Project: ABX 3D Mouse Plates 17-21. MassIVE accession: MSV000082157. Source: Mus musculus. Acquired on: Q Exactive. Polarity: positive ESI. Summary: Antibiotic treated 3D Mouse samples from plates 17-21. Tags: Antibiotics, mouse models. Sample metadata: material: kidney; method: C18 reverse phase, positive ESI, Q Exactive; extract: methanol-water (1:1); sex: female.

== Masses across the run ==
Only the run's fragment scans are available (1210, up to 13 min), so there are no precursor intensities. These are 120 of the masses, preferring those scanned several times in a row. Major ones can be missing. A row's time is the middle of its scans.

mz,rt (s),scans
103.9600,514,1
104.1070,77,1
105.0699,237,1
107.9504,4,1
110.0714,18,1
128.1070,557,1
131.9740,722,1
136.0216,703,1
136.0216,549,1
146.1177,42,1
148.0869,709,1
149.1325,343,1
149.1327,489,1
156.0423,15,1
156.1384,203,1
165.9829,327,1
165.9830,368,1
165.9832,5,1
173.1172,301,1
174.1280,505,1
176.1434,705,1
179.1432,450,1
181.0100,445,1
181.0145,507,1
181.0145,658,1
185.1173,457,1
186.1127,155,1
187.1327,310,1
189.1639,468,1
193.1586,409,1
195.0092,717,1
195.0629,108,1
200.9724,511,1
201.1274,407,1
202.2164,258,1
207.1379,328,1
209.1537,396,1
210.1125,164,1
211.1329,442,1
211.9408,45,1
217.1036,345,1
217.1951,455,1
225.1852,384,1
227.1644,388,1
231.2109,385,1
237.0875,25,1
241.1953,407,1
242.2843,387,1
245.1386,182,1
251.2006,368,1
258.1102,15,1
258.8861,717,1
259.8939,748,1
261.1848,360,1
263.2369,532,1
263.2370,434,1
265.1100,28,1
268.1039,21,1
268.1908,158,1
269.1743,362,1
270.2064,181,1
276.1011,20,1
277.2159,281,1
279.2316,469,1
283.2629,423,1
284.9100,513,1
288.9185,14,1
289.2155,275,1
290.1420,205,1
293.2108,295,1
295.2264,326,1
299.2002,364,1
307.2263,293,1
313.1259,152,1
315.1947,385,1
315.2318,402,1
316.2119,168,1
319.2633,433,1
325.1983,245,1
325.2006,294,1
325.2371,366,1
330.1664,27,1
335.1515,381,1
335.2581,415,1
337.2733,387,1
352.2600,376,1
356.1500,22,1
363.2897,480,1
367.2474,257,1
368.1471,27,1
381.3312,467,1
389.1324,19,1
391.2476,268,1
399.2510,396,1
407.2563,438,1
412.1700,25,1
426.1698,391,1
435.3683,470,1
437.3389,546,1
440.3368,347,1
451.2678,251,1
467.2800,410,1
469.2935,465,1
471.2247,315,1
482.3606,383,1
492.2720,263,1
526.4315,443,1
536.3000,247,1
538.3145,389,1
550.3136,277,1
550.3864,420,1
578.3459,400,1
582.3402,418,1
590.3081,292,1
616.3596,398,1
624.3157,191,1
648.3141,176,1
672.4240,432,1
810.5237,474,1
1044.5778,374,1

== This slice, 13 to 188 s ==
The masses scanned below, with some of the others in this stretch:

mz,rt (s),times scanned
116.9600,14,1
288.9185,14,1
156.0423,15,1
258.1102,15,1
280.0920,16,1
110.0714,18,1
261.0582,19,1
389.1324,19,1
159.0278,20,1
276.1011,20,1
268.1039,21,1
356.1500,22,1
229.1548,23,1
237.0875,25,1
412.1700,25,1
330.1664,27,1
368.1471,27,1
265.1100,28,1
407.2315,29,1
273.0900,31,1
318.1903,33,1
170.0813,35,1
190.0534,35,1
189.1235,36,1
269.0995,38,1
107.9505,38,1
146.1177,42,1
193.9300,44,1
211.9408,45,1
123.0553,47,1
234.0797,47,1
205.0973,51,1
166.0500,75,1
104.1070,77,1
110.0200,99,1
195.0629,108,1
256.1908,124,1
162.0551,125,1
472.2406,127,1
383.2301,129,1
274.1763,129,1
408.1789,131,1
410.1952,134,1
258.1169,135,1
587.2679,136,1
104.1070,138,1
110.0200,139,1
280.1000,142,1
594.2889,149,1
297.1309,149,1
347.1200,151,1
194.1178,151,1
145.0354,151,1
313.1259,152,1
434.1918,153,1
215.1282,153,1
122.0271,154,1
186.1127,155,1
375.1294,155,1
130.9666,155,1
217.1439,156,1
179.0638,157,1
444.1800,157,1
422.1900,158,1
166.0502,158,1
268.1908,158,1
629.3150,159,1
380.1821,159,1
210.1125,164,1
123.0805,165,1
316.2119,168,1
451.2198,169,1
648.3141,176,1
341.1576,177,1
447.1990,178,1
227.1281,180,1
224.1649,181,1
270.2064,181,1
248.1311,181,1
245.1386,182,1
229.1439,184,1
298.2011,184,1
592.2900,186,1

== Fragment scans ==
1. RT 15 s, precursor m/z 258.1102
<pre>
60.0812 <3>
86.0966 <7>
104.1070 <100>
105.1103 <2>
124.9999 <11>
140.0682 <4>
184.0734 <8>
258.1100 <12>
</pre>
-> C8H20NO6P, seen as [M+H]+. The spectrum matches Glycero-3-phosphocholine, C(C[N+](C)(C)C)OP(=O)([O-])OCC(O)CO (MSI level 2). Class: Lipids and lipid-like molecules / Glycerophospholipids.
Annotated peaks:
258.1100 C8H21NO6P+ precursor
184.0734 C5H15NO4P+ (C3H6O2 lost)
124.9999 C2H6O4P+
104.1070 C5H14NO+
86.0966 C5H12N+
60.0812 C3H10N+

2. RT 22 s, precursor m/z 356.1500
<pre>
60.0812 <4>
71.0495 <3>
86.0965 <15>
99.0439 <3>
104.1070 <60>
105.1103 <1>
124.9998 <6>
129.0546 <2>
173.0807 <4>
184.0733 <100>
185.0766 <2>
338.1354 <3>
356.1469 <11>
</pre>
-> Ion C20H22NO5+; neutral C20H21NO5, RDBE 11; structure open.
Annotated peaks:
356.1469 C20H22NO5+ precursor
104.1070 C5H14NO+
86.0965 C5H12N+
60.0812 C3H10N+

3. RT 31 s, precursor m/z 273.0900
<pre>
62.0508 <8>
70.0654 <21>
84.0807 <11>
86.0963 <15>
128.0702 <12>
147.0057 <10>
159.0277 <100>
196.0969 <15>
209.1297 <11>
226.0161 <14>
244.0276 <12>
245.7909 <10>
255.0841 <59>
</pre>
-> Low-mass fragments fit 86.0963 C5H12N+, 84.0807 C5H10N+, 70.0654 C4H8N+. Often a marker: 86.0963 (leucine or isoleucine immonium), 70.0654 (proline immonium); isomers are possible. No confident formula. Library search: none.

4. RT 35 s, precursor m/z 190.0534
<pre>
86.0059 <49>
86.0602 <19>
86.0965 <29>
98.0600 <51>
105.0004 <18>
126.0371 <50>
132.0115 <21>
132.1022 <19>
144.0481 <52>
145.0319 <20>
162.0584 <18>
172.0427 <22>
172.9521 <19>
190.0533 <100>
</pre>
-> The ion is C7H12NO3S+. Likely class: Carboxylic acids and derivatives.
Annotated peaks:
190.0533 C7H12NO3S+ precursor
172.0427 C7H10NO2S+ (H2O lost)
162.0584 C6H12NO2S+ (CO lost)
145.0319 C6H9O2S+ (CH3NO lost)
144.0481 C6H10NOS+ (CH2O2 lost)
132.0115 C4H6NO2S+ (C3H6O lost)
126.0371 C6H8NS+ (CH2O2 + H2O lost)
105.0004 C3H5O2S+ (C4H7NO lost)
98.0600 C5H8NO+ (C2H4O2S lost)
86.0965 C5H12N+
86.0602 C4H8NO+
86.0059 C3H4NS+

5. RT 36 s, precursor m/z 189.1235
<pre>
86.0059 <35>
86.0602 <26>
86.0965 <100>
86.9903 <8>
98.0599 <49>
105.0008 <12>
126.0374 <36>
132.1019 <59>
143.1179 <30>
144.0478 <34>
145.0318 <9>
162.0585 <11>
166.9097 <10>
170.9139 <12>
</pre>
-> Likely formula C8H16N2O3 ([M+H]+, ion C8H17N2O3+). Likely class: Carboxylic acids and derivatives.
Annotated peaks:
143.1179 C7H15N2O+ (CH2O2 lost)
132.1019 C6H14NO2+ (C2H3NO lost)
98.0599 C5H8NO+ (C3H9NO2 lost)
86.0965 C5H12N+
86.0602 C4H8NO+
Candidates for C8H16N2O3 [M+H]+, with the chance of each:
0.39 Gly-Leu, CC(C)CC(NC(=O)CN)C(=O)O
0.06 Gly-Ile, CCC(C)C(NC(=O)CN)C(=O)O
0.55 something else

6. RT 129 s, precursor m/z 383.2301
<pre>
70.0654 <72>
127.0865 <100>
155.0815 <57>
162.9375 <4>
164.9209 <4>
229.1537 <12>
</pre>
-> Likely formula C18H30N4O5 ([M+H]+, ion C18H31N4O5+). Likely class: Polypeptides.
Annotated peaks:
155.0815 C7H11N2O2+
127.0865 C6H11N2O+
70.0654 C4H8N+
Candidates for C18H30N4O5 [M+H]+, with the chance of each:
0.10 CC(C)CC(NC(=O)C1CCCN1C(=O)C1CCCN1C(=O)CN)C(=O)O (in silico)
0.06 CCC(C)C(NC(=O)C1CCCN1C(=O)C1CCCN1C(=O)CN)C(=O)O (in silico)
0.84 something else

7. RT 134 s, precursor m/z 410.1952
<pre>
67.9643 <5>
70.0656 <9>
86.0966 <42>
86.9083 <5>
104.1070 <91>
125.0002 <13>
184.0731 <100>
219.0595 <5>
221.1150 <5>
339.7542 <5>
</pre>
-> Tentatively the lipid LPC 9:1;O2 (C17H34NO9P, [M+H-H2O]+).
Annotated peaks:
184.0731 C5H15NO4P+
125.0002 C2H6O4P+
104.1070 C5H14NO+
86.0966 C5H12N+
70.0656 C4H8N+

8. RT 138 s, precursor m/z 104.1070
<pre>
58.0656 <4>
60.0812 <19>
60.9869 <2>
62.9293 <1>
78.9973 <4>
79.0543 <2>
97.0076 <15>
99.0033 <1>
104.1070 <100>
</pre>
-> The ion is C5H14NO+. Likely class: Organonitrogen compounds. May be an in-source fragment.
Annotated peaks:
104.1070 C5H14NO+ precursor
60.0812 C3H10N+ (C2H4O lost)
58.0656 C3H8N+ (C2H6O lost)

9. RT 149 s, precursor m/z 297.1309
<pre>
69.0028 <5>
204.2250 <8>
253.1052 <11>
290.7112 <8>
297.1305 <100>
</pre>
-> Best ion formula, uncertain: C13H22NaO6+.

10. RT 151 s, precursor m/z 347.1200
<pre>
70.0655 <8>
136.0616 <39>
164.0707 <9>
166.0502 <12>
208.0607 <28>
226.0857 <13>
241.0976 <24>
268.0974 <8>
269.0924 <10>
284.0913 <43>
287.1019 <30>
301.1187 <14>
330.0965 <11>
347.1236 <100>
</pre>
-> Low-mass fragments fit 136.0616 C5H6N5+, 70.0655 C4H8N+. Often a marker: 136.0616 (protonated adenine), 70.0655 (proline immonium); isomers are possible. No confident formula. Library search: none.

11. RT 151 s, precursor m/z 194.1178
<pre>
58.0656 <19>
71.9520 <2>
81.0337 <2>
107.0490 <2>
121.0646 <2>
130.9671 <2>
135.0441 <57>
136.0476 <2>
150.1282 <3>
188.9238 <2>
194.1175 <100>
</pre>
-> Tentatively (4-carboxyphenyl)methyl-trimethylazanium, C[N+](C)(C)Cc1ccc(C(=O)O)cc1 (C11H16NO2, [M]+).
Annotated peaks:
194.1175 C11H16NO2+ precursor
150.1282 C10H16N+ (CO2 lost)
135.0441 C8H7O2+ (C3H9N lost)
58.0656 C3H8N+
Candidates for C11H16NO2 [M]+, with the chance of each:
0.57 (4-carboxyphenyl)methyl-trimethylazanium, C[N+](C)(C)Cc1ccc(C(=O)O)cc1
0.06 (3-carboxyphenyl)methyl-trimethylazanium, C[N+](C)(C)Cc1cccc(C(=O)O)c1
0.37 something else

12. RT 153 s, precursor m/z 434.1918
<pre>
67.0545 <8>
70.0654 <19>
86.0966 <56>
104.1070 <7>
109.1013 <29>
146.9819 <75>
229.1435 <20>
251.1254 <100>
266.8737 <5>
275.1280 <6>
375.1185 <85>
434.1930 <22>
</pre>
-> Tentatively the lipid LPC 9:1;O (C17H34NO8P, [M+Na]+).
Annotated peaks:
434.1930 C17H34NNaO8P+ precursor
375.1185 C14H25NaO8P+ (C3H9N lost)
275.1280 C16H19O4+
251.1254 C12H20NaO4+
229.1435 C12H21O4+
146.9819 C2H5NaO4P+
109.1013 C8H13+
104.1070 C5H14NO+
86.0966 C5H12N+
70.0654 C4H8N+
67.0545 C5H7+

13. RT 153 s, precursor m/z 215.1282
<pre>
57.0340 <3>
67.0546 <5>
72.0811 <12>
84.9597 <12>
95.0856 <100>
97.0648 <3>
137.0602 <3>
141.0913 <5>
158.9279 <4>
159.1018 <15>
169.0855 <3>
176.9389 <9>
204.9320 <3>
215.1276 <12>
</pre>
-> Best ion formula, uncertain: C11H19O4+. This scan alone may not settle the call.
Annotated peaks:
215.1276 C11H19O4+ precursor
159.1018 C8H15O3+ (C3H4O lost)
141.0913 C8H13O2+ (C3H6O2 lost)
95.0856 C7H11+
67.0546 C5H7+

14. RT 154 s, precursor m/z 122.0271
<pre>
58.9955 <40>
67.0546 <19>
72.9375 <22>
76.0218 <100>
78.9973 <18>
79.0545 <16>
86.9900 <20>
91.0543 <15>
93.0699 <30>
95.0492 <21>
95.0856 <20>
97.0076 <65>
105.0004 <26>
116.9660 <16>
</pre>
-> Mass differences fit NH3 to 105.0004, H2O + NH3 to 86.9900, CH2O2 to 76.0218. No confident formula. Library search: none.

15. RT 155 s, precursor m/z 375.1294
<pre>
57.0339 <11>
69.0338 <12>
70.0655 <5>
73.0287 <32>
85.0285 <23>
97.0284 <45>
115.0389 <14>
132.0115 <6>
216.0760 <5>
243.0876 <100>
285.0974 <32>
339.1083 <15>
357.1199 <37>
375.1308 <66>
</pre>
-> Likely formula C17H18N4O6 ([M+H]+, ion C17H19N4O6+). Likely class: Pteridines and derivatives.
Annotated peaks:
375.1308 C17H19N4O6+ precursor
357.1199 C17H17N4O5+ (H2O lost)
339.1083 C17H15N4O4+ (2 H2O lost)
285.0974 C14H13N4O3+ (C3H6O3 lost)
243.0876 C12H11N4O2+
216.0760 C11H10N3O2+
115.0389 C5H7O3+
97.0284 C5H5O2+
85.0285 C4H5O2+
73.0287 C3H5O2+
70.0655 C4H8N+
69.0338 C4H5O+
57.0339 C3H5O+

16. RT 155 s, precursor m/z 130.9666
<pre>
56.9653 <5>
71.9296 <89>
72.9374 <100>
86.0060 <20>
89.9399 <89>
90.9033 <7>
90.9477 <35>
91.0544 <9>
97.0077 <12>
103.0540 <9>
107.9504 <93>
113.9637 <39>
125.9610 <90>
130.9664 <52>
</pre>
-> Reads as iron adduct ion (FeC2H5NO2+).

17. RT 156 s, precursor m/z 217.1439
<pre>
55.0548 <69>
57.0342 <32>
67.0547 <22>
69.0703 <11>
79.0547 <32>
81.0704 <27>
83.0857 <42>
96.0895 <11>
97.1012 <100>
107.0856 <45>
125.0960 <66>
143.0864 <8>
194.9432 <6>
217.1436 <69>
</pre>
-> Tentatively the lipid MG 8:0;O (C11H22O5, [M+H-H2O]+).
Annotated peaks:
217.1436 C11H21O4+ precursor
125.0960 C8H13O+ (C3H8O3 lost)
107.0856 C8H11+
97.1012 C7H13+
83.0857 C6H11+
81.0704 C6H9+
79.0547 C6H7+
69.0703 C5H9+
67.0547 C5H7+
57.0342 C3H5O+
55.0548 C4H7+

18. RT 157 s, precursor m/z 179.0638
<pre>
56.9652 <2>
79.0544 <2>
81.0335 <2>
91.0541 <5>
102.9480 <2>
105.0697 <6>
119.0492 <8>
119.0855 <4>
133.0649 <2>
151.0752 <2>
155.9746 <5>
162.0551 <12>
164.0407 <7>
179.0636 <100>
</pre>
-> Reads as inorganic or metal-containing ion. This scan alone may not settle the call.

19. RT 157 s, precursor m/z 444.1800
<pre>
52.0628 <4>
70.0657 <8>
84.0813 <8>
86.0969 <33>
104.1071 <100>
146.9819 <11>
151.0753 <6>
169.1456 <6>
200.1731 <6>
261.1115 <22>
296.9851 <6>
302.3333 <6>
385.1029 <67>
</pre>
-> Likely formula C19H29N3O7S ([M+H]+, ion C19H30N3O7S+). Likely class: Carboxylic acids and derivatives. This scan alone may not settle the call.
Annotated peaks:
261.1115 C15H17O4+
151.0753 C9H11O2+
104.1071 C5H14NO+
86.0969 C5H12N+
84.0813 C5H10N+
70.0657 C4H8N+
Candidates for C19H29N3O7S [M+H]+, with the chance of each:
0.15 CCCCC=CC=CC(=O)NC(CCC(=O)NC(CS)C(=O)NCC(=O)O)C(=O)O (in silico)
0.85 something else

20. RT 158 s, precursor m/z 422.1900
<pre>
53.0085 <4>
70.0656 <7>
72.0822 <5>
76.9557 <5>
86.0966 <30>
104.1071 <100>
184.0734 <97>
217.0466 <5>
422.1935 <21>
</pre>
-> Low-mass fragments fit 104.1071 C5H14NO+, 86.0966 C5H12N+, 70.0656 C4H8N+. Often a marker: 104.1071 (choline); isomers are possible. Ranked ion formulas (unconfirmed): C18H29N3NaO7+, score 0.38. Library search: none.

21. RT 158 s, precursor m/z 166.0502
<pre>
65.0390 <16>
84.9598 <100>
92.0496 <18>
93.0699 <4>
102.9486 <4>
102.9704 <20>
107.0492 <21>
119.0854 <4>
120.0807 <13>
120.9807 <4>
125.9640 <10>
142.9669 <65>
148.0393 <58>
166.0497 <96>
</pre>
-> Reads as calcium adduct ion (CaC2H12N3O3+).

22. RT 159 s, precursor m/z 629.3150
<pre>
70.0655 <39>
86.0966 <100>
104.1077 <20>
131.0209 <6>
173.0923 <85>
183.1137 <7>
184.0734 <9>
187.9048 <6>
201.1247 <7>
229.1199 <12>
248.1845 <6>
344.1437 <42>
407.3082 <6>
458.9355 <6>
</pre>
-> Likely formula C27H44N6O11 ([M+H]+, ion C27H45N6O11+).
Annotated peaks:
229.1199 C11H13N6+
183.1137 C9H15N2O2+
173.0923 C7H13N2O3+
104.1077 C5H14NO+
86.0966 C5H12N+
70.0655 C4H8N+

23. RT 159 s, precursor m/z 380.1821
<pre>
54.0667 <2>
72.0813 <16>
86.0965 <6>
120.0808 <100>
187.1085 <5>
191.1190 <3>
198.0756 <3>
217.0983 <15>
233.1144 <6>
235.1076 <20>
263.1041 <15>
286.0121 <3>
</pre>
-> Likely Phe-Asp-Val, CC(C)C(NC(=O)C(CC(=O)O)NC(=O)C(N)Cc1ccccc1)C(=O)O or a close isomer (C18H25N3O6, [M+H]+). Likely class: Carboxylic acids and derivatives.
Annotated peaks:
235.1076 C12H15N2O3+
187.1085 C8H15N2O3+
120.0808 C8H10N+
86.0965 C5H12N+
72.0813 C4H10N+

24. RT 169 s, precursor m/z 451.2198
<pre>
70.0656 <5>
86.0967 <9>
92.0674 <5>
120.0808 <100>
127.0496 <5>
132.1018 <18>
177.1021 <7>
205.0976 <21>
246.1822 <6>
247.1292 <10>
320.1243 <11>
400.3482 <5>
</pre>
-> Likely formula C21H30N4O7 ([M+H]+, ion C21H31N4O7+). Likely class: Polypeptides.
Annotated peaks:
320.1243 C15H18N3O5+
247.1292 C10H19N2O5+
246.1822 C11H24N3O3+
205.0976 C11H13N2O2+
177.1021 C10H13N2O+
132.1018 C6H14NO2+
127.0496 C5H7N2O2+
120.0808 C8H10N+
86.0967 C5H12N+
70.0656 C4H8N+
Candidates for C21H30N4O7 [M+H]+, with the chance of each:
0.12 CCC(C)C(NC(=O)C(CC(=O)O)NC(=O)CNC(=O)C(N)Cc1ccccc1)C(=O)O (in silico)
0.03 CC(C)CC(NC(=O)C(CC(=O)O)NC(=O)CNC(=O)C(N)Cc1ccccc1)C(=O)O (in silico)
0.85 something else

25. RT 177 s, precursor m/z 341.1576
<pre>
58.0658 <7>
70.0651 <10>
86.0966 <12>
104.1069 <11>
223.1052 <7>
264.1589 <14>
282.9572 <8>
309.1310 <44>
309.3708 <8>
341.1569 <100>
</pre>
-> Mass differences fit CH4O to 309.1310. Low-mass fragments fit 104.1069 C5H14NO+, 86.0966 C5H12N+, 70.0651 C4H8N+, 58.0658 C3H8N+. Often a marker: 104.1069 (choline), 86.0966 (leucine or isoleucine immonium), 70.0651 (proline immonium); isomers are possible. No confident formula. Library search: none.

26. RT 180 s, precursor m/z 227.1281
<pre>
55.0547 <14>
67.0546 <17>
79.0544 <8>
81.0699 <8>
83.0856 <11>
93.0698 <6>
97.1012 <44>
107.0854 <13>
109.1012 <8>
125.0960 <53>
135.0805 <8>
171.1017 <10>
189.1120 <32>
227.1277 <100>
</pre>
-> The ion is C12H19O4+.
Annotated peaks:
227.1277 C12H19O4+ precursor
189.1120 C9H17O4+ (C3H2 lost)
171.1017 C9H15O3+ (C3H4O lost)
135.0805 C9H11O+ (C3H8O3 lost)
125.0960 C8H13O+
109.1012 C8H13+
107.0854 C8H11+
97.1012 C7H13+
93.0698 C7H9+
83.0856 C6H11+
81.0699 C6H9+
79.0544 C6H7+
67.0546 C5H7+
55.0547 C4H7+

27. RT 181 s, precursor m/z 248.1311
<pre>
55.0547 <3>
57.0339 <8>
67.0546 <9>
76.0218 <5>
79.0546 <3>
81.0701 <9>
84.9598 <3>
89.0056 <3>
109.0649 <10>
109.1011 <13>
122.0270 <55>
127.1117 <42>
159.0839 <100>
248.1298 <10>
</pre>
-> Likely formula C11H21NO3S ([M+H]+, ion C11H22NO3S+). Likely class: Carboxylic acids and derivatives.
Annotated peaks:
248.1298 C11H22NO3S+ precursor
159.0839 C8H15OS+ (C3H7NO2 lost)
127.1117 C8H15O+
122.0270 C3H8NO2S+
109.1011 C8H13+
109.0649 C7H9O+
81.0701 C6H9+
76.0218 C2H6NS+
67.0546 C5H7+
57.0339 C3H5O+
Candidates for C11H21NO3S [M+H]+, with the chance of each:
0.16 CCCCCC(=O)CCSCC(N)C(=O)O (in silico)
0.84 something else

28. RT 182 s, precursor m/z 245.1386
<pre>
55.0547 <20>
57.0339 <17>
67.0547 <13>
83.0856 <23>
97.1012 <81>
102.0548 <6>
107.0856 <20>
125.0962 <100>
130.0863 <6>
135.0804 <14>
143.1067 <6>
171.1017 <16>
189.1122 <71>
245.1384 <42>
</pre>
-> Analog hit: Diethyl 2-methyl-3-oxosuccinate | CCOC(=O)C(=O)C(C)C(=O)OCC | [M+H]+ | delta +42.0470 | +C3H6. 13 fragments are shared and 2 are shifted. That gives C12H20O5 ([M+H]+). The link is tentative.
Annotated peaks:
245.1384 C12H21O5+ precursor
189.1122 C9H17O4+ (C3H4O lost)
171.1017 C9H15O3+ (C3H6O2 lost)
135.0804 C9H11O+
125.0962 C8H13O+
107.0856 C8H11+
97.1012 C7H13+
83.0856 C6H11+
67.0547 C5H7+
57.0339 C3H5O+
55.0547 C4H7+

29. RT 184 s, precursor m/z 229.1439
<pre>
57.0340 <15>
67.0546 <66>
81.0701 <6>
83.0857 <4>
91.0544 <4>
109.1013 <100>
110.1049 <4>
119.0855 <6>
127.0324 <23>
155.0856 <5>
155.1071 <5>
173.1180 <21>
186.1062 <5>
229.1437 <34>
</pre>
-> Likely formula C12H20O4 ([M+H]+, ion C12H21O4+).
Annotated peaks:
229.1437 C12H21O4+ precursor
173.1180 C9H17O3+ (C3H4O lost)
155.1071 C9H15O2+ (C3H6O2 lost)
119.0855 C9H11+
109.1013 C8H13+
83.0857 C6H11+
81.0701 C6H9+
67.0546 C5H7+
57.0340 C3H5O+

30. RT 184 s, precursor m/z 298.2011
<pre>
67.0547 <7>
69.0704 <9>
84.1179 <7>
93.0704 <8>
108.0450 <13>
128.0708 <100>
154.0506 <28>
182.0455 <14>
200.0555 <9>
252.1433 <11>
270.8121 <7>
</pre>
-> The ion is C16H28NO4+.
Annotated peaks:
154.0506 C7H8NO3+
128.0708 C6H10NO2+
108.0450 C6H6NO+
93.0704 C7H9+
69.0704 C5H9+
67.0547 C5H7+

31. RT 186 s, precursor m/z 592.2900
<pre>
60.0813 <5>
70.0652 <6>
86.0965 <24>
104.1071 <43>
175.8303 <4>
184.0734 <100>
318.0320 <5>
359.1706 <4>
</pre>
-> Ranked ion formulas (unconfirmed): C34H42NO8+, score 0.52. The first would be C34H41NO8 as [M+H]+. Under C34H42NO8+: fragment formulas: 359.1706 C17H27O8+, 104.1071 C5H14NO+, 86.0965 C5H12N+, 70.0652 C4H8N+, 60.0813 C3H10N+. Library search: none.

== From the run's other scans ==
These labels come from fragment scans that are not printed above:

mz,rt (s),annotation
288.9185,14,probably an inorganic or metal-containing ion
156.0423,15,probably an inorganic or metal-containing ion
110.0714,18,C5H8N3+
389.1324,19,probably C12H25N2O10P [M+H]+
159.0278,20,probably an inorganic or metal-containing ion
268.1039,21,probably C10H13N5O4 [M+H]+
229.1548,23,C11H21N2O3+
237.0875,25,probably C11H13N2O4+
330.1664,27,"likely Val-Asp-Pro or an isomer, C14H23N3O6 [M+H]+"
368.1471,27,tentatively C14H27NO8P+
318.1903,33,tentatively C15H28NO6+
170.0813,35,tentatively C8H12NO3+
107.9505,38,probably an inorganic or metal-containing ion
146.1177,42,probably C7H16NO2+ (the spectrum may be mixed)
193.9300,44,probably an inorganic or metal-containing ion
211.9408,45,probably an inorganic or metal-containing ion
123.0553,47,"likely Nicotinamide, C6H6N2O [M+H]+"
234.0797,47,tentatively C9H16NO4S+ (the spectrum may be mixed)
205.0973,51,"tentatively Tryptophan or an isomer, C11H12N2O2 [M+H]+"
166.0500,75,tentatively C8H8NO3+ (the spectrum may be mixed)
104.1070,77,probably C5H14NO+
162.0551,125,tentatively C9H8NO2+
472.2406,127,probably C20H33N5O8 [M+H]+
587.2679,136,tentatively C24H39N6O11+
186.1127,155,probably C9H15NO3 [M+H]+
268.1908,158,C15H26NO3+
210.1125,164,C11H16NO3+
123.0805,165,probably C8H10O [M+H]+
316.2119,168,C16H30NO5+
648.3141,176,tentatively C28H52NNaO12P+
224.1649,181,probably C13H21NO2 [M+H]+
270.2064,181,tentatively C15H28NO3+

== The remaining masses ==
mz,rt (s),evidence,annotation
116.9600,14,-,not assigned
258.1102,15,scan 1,"putatively Glycero-3-phosphocholine, C8H20NO6P [M+H]+"
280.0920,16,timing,probably [M+Na]+ of the molecule that gives 258.1102 (putatively Glycero-3-phosphocholine)
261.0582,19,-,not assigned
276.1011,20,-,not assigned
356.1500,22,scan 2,C20H22NO5+
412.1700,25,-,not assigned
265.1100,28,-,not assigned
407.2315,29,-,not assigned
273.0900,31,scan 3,not assigned
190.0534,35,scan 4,C7H12NO3S+
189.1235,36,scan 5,probably C8H16N2O3 [M+H]+
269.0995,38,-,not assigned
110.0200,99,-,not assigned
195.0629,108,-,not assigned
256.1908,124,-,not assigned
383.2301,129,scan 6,probably C18H30N4O5 [M+H]+
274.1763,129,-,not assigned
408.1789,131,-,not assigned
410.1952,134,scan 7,"tentatively LPC 9:1;O2, C17H34NO9P [M+H-H2O]+"
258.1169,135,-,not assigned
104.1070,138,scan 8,C5H14NO+
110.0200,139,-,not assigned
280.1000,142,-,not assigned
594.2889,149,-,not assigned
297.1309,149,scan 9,tentatively C13H22NaO6+
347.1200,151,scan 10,not assigned
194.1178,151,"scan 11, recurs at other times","tentatively (4-carboxyphenyl)methyl-trimethylazanium, C11H16NO2 [M]+, usually a lab contaminant (perhaps background, or a peak's tail)"
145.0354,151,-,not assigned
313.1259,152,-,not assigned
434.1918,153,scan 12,"tentatively LPC 9:1;O, C17H34NO8P [M+Na]+"
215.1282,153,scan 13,tentatively C11H19O4+
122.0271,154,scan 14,not assigned
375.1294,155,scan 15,probably C17H18N4O6 [M+H]+
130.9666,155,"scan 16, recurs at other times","probably an iron adduct ion (perhaps background, or a peak's tail)"
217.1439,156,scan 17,"tentatively MG 8:0;O, C11H22O5 [M+H-H2O]+"
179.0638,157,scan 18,probably an inorganic or metal-containing ion
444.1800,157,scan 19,probably C19H29N3O7S [M+H]+
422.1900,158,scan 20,not assigned
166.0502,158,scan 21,probably a calcium adduct ion
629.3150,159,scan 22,probably C27H44N6O11 [M+H]+
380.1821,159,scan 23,"likely Phe-Asp-Val or an isomer, C18H25N3O6 [M+H]+"
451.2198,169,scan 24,probably C21H30N4O7 [M+H]+
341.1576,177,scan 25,not assigned
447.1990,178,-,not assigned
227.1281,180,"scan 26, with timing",probably [M+H-H2O]+ of the molecule that gives 245.1386 (C12H20O5)
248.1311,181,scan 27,probably C11H21NO3S [M+H]+
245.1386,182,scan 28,probably C12H20O5 [M+H]+
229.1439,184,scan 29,probably C12H20O4 [M+H]+
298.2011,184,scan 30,C16H28NO4+
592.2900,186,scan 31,not assigned

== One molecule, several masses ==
- At 15 s, 2 masses probably come from one molecule, putatively Glycero-3-phosphocholine (C8H20NO6P): 258.1102 [M+H]+ and 280.0920 [M+Na]+.
- At 182 s, 2 masses probably come from one molecule, C12H20O5: 245.1386 [M+H]+ and 227.1281 [M+H-H2O]+.